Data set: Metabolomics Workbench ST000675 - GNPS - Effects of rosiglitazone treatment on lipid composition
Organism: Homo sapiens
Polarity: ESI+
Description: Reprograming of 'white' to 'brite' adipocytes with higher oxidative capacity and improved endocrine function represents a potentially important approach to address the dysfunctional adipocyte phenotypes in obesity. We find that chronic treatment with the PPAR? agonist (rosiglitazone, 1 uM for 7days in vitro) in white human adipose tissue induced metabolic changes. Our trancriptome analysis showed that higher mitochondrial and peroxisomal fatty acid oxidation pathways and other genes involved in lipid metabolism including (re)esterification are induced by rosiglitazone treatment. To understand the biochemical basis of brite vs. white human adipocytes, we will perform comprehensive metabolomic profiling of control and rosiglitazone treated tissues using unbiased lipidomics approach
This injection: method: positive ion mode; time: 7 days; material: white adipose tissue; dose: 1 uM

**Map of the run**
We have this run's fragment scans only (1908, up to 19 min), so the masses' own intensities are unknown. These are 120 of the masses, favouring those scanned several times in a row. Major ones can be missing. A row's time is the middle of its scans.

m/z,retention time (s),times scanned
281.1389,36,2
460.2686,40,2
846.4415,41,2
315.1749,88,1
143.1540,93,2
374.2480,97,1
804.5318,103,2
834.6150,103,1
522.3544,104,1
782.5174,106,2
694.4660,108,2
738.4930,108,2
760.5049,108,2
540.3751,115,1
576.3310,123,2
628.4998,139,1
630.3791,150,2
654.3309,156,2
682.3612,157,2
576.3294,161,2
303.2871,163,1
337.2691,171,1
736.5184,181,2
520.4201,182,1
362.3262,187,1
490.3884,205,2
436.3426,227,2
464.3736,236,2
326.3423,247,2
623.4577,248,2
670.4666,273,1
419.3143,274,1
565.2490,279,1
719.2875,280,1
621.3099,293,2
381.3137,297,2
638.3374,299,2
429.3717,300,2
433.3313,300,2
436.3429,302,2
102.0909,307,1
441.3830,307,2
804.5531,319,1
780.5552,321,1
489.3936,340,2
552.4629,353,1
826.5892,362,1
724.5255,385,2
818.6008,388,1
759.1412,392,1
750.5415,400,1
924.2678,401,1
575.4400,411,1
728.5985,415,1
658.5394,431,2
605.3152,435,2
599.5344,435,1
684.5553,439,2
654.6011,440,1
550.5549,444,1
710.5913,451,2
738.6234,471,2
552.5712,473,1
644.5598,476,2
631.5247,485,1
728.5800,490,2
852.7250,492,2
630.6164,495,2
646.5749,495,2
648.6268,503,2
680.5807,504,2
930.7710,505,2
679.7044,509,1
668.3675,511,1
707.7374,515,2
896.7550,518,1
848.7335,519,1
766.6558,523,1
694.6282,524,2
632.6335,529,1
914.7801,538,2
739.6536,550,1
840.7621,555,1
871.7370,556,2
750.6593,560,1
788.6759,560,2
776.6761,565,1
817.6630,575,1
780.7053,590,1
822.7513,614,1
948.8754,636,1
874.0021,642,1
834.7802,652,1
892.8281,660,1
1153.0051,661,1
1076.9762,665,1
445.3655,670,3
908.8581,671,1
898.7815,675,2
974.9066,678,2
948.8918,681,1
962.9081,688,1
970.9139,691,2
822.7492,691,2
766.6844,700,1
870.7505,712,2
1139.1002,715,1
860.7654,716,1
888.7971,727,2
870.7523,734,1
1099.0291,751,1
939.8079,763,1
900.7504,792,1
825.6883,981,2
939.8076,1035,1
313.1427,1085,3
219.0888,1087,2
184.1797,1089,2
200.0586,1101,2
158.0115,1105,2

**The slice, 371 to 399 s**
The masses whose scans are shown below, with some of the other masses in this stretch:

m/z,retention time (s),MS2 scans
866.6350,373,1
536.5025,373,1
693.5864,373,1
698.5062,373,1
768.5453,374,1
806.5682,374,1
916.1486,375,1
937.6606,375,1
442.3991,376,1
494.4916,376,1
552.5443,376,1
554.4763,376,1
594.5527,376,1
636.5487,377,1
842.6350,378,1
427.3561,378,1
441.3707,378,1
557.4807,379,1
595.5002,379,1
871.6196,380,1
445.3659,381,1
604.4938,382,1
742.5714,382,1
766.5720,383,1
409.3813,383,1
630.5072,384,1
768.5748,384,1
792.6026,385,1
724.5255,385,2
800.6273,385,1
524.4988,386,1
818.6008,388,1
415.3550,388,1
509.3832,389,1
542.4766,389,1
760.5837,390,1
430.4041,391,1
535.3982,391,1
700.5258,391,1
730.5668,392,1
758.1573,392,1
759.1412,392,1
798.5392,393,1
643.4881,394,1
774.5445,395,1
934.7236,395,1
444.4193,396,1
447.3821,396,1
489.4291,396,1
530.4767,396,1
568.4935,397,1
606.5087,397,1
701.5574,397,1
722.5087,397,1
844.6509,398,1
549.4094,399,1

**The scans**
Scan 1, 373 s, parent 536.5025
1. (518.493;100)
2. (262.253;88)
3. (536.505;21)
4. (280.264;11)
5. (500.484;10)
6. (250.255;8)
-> Ion C34H66NO3+, likely [M+H]+ of C34H65NO3; structure open. (p = 1.00). Class: Sphingolipids.
Peak formulas, by exact mass: m/z 250.255 C17H32N+; m/z 262.253 C18H32N+; m/z 280.264 C18H34NO+; m/z 500.484 C34H62NO+ loss of 2 H2O; m/z 518.493 C34H64NO2+ loss of H2O; m/z 536.505 precursor

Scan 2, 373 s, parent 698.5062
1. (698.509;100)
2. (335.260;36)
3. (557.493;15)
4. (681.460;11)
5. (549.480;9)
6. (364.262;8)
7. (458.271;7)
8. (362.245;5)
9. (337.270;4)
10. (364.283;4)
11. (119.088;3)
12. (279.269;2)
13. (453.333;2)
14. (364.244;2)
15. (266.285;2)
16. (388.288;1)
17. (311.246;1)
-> Ion C39H73NO7P+, likely [M+H]+ of C39H72NO7P; structure open. (p = 0.90). Class: Glycerophospholipids.
Peak formulas, by exact mass: m/z 266.285 C18H36N+; m/z 279.269 C19H35O+; m/z 335.260 C21H35O3+; m/z 362.245 C18H37NO4P+; m/z 364.283 C22H38NO3+; m/z 453.333 C23H50O6P+; m/z 458.271 C23H41NO6P+; m/z 557.493 C37H65O3+ loss of C2H8NO4P; m/z 698.509 precursor

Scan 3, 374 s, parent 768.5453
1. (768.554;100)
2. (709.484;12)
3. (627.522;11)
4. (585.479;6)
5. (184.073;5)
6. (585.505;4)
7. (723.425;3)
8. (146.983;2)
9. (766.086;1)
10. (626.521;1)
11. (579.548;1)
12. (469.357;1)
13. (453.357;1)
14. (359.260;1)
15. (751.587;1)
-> The ion is C41H80NNaO8P+. (p = 0.91). Class: Glycerophospholipids.
Peak formulas, by exact mass: m/z 146.983 C2H5NaO4P+; m/z 359.260 C23H35O3+; m/z 579.548 C39H72NaO+ loss of C2H8NO7P; m/z 709.484 C38H71NaO8P+ loss of C3H9N; m/z 768.554 precursor

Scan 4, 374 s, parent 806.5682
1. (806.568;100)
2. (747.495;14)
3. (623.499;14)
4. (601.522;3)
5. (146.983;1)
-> Ion formula probably C46H81NO8P+. (p = 0.81). Class: Glycerophospholipids.
Peak formulas, by exact mass: m/z 146.983 C4H4O4P+; m/z 601.522 C39H69O4+; m/z 747.495 C43H72O8P+ loss of C3H9N; m/z 806.568 precursor

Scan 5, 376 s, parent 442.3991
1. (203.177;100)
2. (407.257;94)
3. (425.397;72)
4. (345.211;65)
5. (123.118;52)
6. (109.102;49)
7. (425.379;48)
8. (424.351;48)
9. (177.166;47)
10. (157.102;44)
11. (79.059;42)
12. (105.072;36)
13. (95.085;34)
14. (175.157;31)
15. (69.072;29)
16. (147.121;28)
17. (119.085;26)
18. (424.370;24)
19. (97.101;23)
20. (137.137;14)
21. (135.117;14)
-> By mass alone: 157.102 C12H13+, 123.118 C9H15+, 109.102 C8H13+, 97.101 C7H13+.

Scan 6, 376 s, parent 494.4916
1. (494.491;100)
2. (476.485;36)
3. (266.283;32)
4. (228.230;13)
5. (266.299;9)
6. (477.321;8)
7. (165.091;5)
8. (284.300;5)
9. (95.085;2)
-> The ion is C32H64NO2+. (p = 1.00).
Peak formulas, by exact mass: m/z 95.085 C7H11+; m/z 266.283 C18H36N+; m/z 476.485 C32H62NO+ loss of H2O; m/z 494.491 precursor
Chance of each structure for C32H63NO2 [M+H]+: 0.13 CCCCCCCCCCCCCC=CC(O)C(C)NC(=O)CCCCCCCCCCCCC (in silico); 0.06 N-[(E,2R)-1-hydroxyoctadec-4-en-2-yl]tetradecanamide, CCCCCCCCCCCCCC=CCC(CO)NC(=O)CCCCCCCCCCCCC; 0.03 N-(3-hydroxyoctadec-4-enyl)tetradecanamide, CCCCCCCCCCCCCC=CC(O)CCNC(=O)CCCCCCCCCCCCC; 0.78 something else

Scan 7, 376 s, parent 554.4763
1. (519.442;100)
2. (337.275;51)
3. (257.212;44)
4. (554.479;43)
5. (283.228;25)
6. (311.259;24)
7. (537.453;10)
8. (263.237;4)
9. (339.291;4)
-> DG 30:2, C33H60O5, [M+NH4]+; diacylglycerol by its class-specific fragments.
Peak formulas, by exact mass: m/z 257.212 C15H29O3+; m/z 263.237 C18H31O+; m/z 283.228 C17H31O3+; m/z 311.259 C19H35O3+; m/z 337.275 C21H37O3+; m/z 519.442 C33H59O4+ loss of H2O + NH3; m/z 537.453 C33H61O5+ loss of NH3; m/z 554.479 precursor

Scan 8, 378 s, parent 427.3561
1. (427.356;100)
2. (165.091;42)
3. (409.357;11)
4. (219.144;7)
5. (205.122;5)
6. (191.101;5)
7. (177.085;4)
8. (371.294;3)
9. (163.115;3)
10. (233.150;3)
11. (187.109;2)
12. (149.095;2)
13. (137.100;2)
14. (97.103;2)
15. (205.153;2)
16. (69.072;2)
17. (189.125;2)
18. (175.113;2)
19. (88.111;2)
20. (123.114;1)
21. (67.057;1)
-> Ion C29H47O2+, likely [M+H]+ of C29H46O2; structure open. (p = 0.80). Class: Prenol lipids.
Peak formulas, by exact mass: m/z 165.091 C10H13O2+; m/z 175.113 C12H15O+; m/z 205.122 C13H17O2+; m/z 371.294 C25H39O2+ loss of C4H8; m/z 427.356 precursor
Chance of each structure for C29H46O2 [M+H]+: 0.36 CC(C)=CCCC(C)=CCCC(C)CCCC1(C)CCc2c(C)c(O)c(C)c(C)c2O1; 0.12 Cc1c(C)c2c(c(C)c1O)CCC(C)(CCCC(C)CC=CC(C)C=CCC(C)C)O2; 0.09 C=CC(C(C)CCC=C(C)CCCC(C)C)C1(C)CCc2c(C)c(O)c(C)c(C)c2O1; 0.43 something else

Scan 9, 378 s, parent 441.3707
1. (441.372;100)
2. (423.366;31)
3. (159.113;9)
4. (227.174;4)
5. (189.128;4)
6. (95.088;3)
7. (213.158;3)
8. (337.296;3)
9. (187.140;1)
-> Ion formula probably C30H49O2+. (p = 0.81).
Peak formulas, by exact mass: m/z 189.128 C13H17O+; m/z 423.366 C30H47O+ loss of H2O; m/z 441.372 precursor
Chance of each structure for C30H48O2 [M+H]+: 0.17 kansenone, CC(C)=CCCC(C)C1CCC2(C)C3=C(CCC12C)C1(C)CCC(O)C(C)(C)C1CC3=O; 0.04 C=C(CCC(C)C1CCC2(C)C3=C(CCC12C)C1(C)C(=O)CC(O)C(C)C1CC3)C(C)C; 0.04 C=C(CCC(C)C1CCC2(C=O)C3=C(CCC12C)C1(C)CCC(O)C(C)C1CC3)C(C)C; 0.75 something else

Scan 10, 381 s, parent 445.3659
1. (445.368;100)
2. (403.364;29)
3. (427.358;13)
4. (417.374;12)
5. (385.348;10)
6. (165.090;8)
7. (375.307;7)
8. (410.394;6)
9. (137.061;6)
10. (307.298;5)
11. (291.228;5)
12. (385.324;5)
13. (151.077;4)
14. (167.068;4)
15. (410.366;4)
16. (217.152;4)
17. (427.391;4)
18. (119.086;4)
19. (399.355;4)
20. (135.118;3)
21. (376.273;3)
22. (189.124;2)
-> The ion is C29H49O3+. A better scan would help confirm this. (p = 0.96).
Peak formulas, by exact mass: m/z 119.086 C9H11+; m/z 135.118 C10H15+; m/z 137.061 C8H9O2+; m/z 151.077 C9H11O2+; m/z 165.090 C10H13O2+; m/z 307.298 C21H39O+ loss of C8H10O2; m/z 375.307 C28H39+; m/z 385.348 C27H45O+ loss of C2H4O2; m/z 417.374 C28H49O2+ loss of CO; m/z 427.358 C29H47O2+ loss of H2O; m/z 445.368 precursor
Chance of each structure: 0.14 CC(=O)Oc1cc(C)c2c(c1)CCC(C)(CCCC(C)CCCC(C)CCCC(C)C)O2 as [M+H]+; 0.03 Alpha-Tocospiro A, CC(=O)C1(O)C(C)=C(C)C(=O)C12CCC(C)(CCCC(C)CCCC(C)CCCC(C)C)O2 as [M+H-H2O]+; 0.83 something else

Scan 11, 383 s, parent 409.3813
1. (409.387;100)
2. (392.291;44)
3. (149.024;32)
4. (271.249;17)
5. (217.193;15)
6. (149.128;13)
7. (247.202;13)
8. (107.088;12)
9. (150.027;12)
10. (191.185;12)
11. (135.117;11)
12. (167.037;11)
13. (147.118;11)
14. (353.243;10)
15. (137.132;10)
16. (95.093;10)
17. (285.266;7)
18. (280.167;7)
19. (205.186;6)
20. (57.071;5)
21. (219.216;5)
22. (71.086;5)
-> By mass alone: 147.118 C11H15+, 135.117 C10H15+, 71.086 C5H11+, 57.071 C4H9+.

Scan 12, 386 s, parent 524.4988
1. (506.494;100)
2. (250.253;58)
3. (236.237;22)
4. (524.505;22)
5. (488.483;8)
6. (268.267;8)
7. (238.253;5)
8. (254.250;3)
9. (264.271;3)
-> A weak lead: Cer 33:1;O2, C33H65NO3, [M+H]+. (p = 0.52).
Peak formulas, by exact mass: m/z 236.237 C16H30N+; m/z 238.253 C16H32N+; m/z 250.253 C17H32N+; m/z 488.483 C33H62NO+ loss of 2 H2O; m/z 506.494 C33H64NO2+ loss of H2O; m/z 524.505 precursor

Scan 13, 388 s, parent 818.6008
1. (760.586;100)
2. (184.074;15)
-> Ion formula probably C48H85NO7P+. A better scan would help confirm this. Some main peaks are unassigned, so the spectrum may be mixed.

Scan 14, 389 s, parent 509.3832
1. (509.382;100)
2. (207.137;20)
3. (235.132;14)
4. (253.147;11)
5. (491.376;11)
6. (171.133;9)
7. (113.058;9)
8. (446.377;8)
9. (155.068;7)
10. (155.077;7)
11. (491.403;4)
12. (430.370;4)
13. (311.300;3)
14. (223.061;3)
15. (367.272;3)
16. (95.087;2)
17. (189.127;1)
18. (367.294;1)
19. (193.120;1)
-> Ion C30H53O6+, likely [M+H]+ of C30H52O6; structure open. A better scan would help confirm this. (p = 0.75).
Peak formulas, by exact mass: m/z 95.087 C7H11+; m/z 189.127 C13H17O+; m/z 207.137 C13H19O2+; m/z 223.061 C11H11O5+; m/z 235.132 C14H19O3+; m/z 491.376 C30H51O5+ loss of H2O; m/z 509.382 precursor

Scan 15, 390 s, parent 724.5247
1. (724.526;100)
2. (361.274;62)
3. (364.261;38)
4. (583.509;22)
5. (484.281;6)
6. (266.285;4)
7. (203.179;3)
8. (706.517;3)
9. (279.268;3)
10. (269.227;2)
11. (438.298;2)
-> A weak lead: PE O-36:5, C41H74NO7P, [M+H]+. (p = 0.59).
Peak formulas, by exact mass: m/z 203.179 C15H23+; m/z 266.285 C18H36N+; m/z 279.268 C19H35O+; m/z 361.274 C23H37O3+; m/z 484.281 C25H43NO6P+; m/z 583.509 C39H67O3+ loss of C2H8NO4P; m/z 706.517 C41H73NO6P+ loss of H2O; m/z 724.526 precursor

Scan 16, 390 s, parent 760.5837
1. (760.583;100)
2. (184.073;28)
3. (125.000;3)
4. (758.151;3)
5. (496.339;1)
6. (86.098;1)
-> Fragments are those of a phosphatidylcholine. Mass fits PC 34:1, C42H82NO8P, as [M+H]+.
Peak formulas, by exact mass: m/z 125.000 C2H6O4P+; m/z 184.073 C5H15NO4P+; m/z 496.339 C24H51NO7P+; m/z 760.583 precursor

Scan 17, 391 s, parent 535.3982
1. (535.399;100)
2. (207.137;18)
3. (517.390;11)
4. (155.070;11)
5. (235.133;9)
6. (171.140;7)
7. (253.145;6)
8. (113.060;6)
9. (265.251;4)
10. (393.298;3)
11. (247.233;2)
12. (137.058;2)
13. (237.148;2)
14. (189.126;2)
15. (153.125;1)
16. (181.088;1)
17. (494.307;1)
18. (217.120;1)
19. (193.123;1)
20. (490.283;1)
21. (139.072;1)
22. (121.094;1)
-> Ion C32H55O6+, likely [M+H]+ of C32H54O6; structure open. (p = 0.88).
Peak formulas, by exact mass: m/z 113.060 C6H9O2+; m/z 155.070 C8H11O3+; m/z 181.088 C10H13O3+; m/z 193.123 C12H17O2+; m/z 207.137 C13H19O2+; m/z 235.133 C14H19O3+; m/z 237.148 C14H21O3+; m/z 253.145 C14H21O4+; m/z 393.298 C24H41O4+ loss of C8H14O2; m/z 517.390 C32H53O5+ loss of H2O; m/z 535.399 precursor

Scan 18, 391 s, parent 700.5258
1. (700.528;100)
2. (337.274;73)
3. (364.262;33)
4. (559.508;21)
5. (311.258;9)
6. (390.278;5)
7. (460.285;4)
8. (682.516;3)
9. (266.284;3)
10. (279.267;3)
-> A weak lead: PE O-34:3, C39H74NO7P, [M+H]+. (p = 0.57).
Peak formulas, by exact mass: m/z 266.284 C18H36N+; m/z 279.267 C19H35O+; m/z 311.258 C19H35O3+; m/z 337.274 C21H37O3+; m/z 390.278 C20H41NO4P+; m/z 460.285 C23H43NO6P+; m/z 559.508 C37H67O3+ loss of C2H8NO4P; m/z 682.516 C39H73NO6P+ loss of H2O; m/z 700.528 precursor

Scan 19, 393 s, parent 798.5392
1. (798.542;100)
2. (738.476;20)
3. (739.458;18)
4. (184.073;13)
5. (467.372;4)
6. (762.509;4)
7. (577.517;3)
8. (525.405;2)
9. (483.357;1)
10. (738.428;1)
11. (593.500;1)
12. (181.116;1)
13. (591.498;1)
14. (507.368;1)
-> Comes out with scan 16, and the two masses fit one molecule, C42H82NO8P, as [M+H]+ there and [M+K]+ here. The ion is then C42H82KNO8P+.

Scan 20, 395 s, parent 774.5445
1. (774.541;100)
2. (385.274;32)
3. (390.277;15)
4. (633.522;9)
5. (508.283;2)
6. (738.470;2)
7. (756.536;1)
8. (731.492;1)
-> Ion C45H77NO7P+, likely [M+H]+ of C45H76NO7P; structure open. (p = 1.00). Class: Glycerophospholipids.
Peak formulas, by exact mass: m/z 508.283 C27H43NO6P+; m/z 756.536 C45H75NO6P+ loss of H2O; m/z 774.541 precursor

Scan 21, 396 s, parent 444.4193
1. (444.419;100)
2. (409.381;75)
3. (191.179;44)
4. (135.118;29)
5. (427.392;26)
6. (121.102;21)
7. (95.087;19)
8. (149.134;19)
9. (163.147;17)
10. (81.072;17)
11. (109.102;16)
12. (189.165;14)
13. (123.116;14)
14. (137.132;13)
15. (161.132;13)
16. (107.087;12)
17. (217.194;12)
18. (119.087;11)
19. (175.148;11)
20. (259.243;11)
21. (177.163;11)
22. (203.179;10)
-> Ion C30H54NO+, likely [M+NH4]+ of C30H50O; structure open. (p = 0.86). Class: Prenol lipids.
Peak formulas, by exact mass: m/z 81.072 C6H9+; m/z 95.087 C7H11+; m/z 107.087 C8H11+; m/z 109.102 C8H13+; m/z 119.087 C9H11+; m/z 121.102 C9H13+; m/z 123.116 C9H15+; m/z 135.118 C10H15+; m/z 137.132 C10H17+; m/z 149.134 C11H17+; m/z 161.132 C12H17+; m/z 175.148 C13H19+; m/z 177.163 C13H21+; m/z 189.165 C14H21+; m/z 191.179 C14H23+; m/z 203.179 C15H23+; m/z 217.194 C16H25+; m/z 259.243 C19H31+ loss of C11H23NO; m/z 409.381 C30H49+ loss of H2O + NH3; m/z 427.392 C30H51O+ loss of NH3; m/z 444.419 precursor

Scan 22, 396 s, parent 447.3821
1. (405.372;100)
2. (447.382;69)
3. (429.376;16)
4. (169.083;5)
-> The ion is C29H51O3+. (p = 0.98).
Peak formulas, by exact mass: m/z 405.372 C27H49O2+ loss of C2H2O; m/z 429.376 C29H49O2+ loss of H2O; m/z 447.382 precursor

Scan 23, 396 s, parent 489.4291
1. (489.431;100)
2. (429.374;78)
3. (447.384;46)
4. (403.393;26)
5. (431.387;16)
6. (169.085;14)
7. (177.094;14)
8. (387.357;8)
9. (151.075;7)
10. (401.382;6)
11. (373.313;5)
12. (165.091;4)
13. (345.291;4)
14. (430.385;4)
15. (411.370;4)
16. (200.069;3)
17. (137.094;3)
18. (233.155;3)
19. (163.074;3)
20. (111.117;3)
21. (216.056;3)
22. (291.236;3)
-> Neutral losses: C3H6 to 447.384. Tentative formulas, best first: C32H57O3+ 0.77. The first would be C32H56O3 as [M+H]+. If C32H57O3+: assigned product ions: 447.384 C29H51O3+, 431.387 C29H51O2+, 429.374 C29H49O2+, 403.393 C28H51O+, 401.382 C28H49O+, 373.313 C25H41O2+, 169.085 C9H13O3+, 165.091 C10H13O2+, 151.075 C9H11O2+.

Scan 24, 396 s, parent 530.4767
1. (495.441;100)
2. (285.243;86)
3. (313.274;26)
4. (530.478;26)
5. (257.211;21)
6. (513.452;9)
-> The fragments point to diacylglycerol: DG 14:0_14:0, C31H60O5, [M+NH4]+.
Peak formulas, by exact mass: m/z 257.211 C15H29O3+; m/z 285.243 C17H33O3+; m/z 313.274 C19H37O3+; m/z 495.441 C31H59O4+ loss of H2O + NH3; m/z 513.452 C31H61O5+ loss of NH3; m/z 530.478 precursor

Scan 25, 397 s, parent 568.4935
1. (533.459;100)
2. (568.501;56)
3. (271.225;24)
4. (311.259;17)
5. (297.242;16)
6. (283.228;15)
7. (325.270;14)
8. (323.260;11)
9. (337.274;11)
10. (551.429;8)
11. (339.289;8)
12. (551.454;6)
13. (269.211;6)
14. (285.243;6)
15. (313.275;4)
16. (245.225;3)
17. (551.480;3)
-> Ion C34H66NO5+, likely [M+NH4]+ of C34H62O5; structure open. (p = 0.94). Class: Glycerolipids.
Peak formulas, by exact mass: m/z 269.211 C16H29O3+; m/z 271.225 C16H31O3+; m/z 283.228 C17H31O3+; m/z 285.243 C17H33O3+; m/z 297.242 C18H33O3+; m/z 311.259 C19H35O3+; m/z 313.275 C19H37O3+; m/z 323.260 C20H35O3+; m/z 337.274 C21H37O3+; m/z 339.289 C21H39O3+; m/z 533.459 C34H61O4+ loss of H2O + NH3; m/z 568.501 precursor

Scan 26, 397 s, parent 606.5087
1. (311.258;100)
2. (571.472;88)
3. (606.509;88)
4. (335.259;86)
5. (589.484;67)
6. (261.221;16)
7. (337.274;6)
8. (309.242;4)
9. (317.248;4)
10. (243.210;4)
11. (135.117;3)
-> Fragments are those of a diacylglycerol. Mass fits DG 16:1_18:3, C37H64O5, as [M+NH4]+. Chain lengths come from the fragments; sn-positions and double-bond positions are open.
Peak formulas, by exact mass: m/z 261.221 C18H29O+; m/z 309.242 C19H33O3+; m/z 311.258 C19H35O3+; m/z 317.248 C21H33O2+; m/z 335.259 C21H35O3+; m/z 337.274 C21H37O3+; m/z 571.472 C37H63O4+ loss of H2O + NH3; m/z 589.484 C37H65O5+ loss of NH3; m/z 606.509 precursor

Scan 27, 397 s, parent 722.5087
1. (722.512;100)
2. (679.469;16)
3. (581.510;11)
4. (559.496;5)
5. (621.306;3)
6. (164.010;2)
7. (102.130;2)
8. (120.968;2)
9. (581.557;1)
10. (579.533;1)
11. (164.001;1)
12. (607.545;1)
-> A weak lead: PE O-34:3, C39H74NO7P, [M+Na]+.

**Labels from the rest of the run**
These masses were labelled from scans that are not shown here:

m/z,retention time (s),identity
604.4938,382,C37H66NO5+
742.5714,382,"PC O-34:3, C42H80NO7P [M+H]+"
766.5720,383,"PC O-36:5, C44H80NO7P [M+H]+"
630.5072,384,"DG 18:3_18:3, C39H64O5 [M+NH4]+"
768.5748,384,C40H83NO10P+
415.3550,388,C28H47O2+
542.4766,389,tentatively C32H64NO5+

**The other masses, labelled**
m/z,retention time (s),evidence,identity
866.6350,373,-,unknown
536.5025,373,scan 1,probably C34H65NO3 [M+H]+
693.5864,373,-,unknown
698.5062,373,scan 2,probably C39H72NO7P [M+H]+
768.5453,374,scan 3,C41H80NNaO8P+
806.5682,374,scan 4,tentatively C46H81NO8P+
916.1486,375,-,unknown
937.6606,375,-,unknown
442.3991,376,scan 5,unknown
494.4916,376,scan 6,C32H64NO2+
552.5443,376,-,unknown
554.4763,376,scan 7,"DG 30:2, C33H60O5 [M+NH4]+"
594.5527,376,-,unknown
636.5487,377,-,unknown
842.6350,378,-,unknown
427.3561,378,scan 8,probably C29H46O2 [M+H]+
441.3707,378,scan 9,tentatively C30H49O2+
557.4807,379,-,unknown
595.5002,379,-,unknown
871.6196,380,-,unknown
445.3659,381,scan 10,probably C29H49O3+
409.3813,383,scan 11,unknown
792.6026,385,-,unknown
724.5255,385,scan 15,"tentatively PE O-36:5, C41H74NO7P [M+H]+"
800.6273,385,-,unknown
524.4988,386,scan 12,"tentatively Cer 33:1;O2, C33H65NO3 [M+H]+"
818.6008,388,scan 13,tentatively C48H85NO7P+ (the spectrum may be mixed)
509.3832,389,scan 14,probably C30H52O6 [M+H]+
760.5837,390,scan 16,"PC 34:1, C42H82NO8P [M+H]+"
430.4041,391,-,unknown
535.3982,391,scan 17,probably C32H54O6 [M+H]+
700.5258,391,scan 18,"tentatively PE O-34:3, C39H74NO7P [M+H]+"
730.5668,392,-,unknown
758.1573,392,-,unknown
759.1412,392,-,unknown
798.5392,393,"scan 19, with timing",probably [M+K]+ of the molecule that gives 760.5837 (PC 34:1)
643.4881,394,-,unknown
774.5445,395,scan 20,probably C45H76NO7P [M+H]+
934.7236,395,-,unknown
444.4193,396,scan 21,probably C30H50O [M+NH4]+
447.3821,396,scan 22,C29H51O3+
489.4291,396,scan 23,unknown
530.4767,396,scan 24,"DG 14:0_14:0, C31H60O5 [M+NH4]+"
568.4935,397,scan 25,probably C34H62O5 [M+NH4]+
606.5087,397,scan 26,"DG 16:1_18:3, C37H64O5 [M+NH4]+"
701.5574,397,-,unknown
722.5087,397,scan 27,"tentatively PE O-34:3, C39H74NO7P [M+Na]+"
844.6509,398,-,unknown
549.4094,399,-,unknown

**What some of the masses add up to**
- At 390 s, 2 masses probably come from one molecule, PC 34:1 (C42H82NO8P): 760.5837 [M+H]+ and 798.5392 [M+K]+.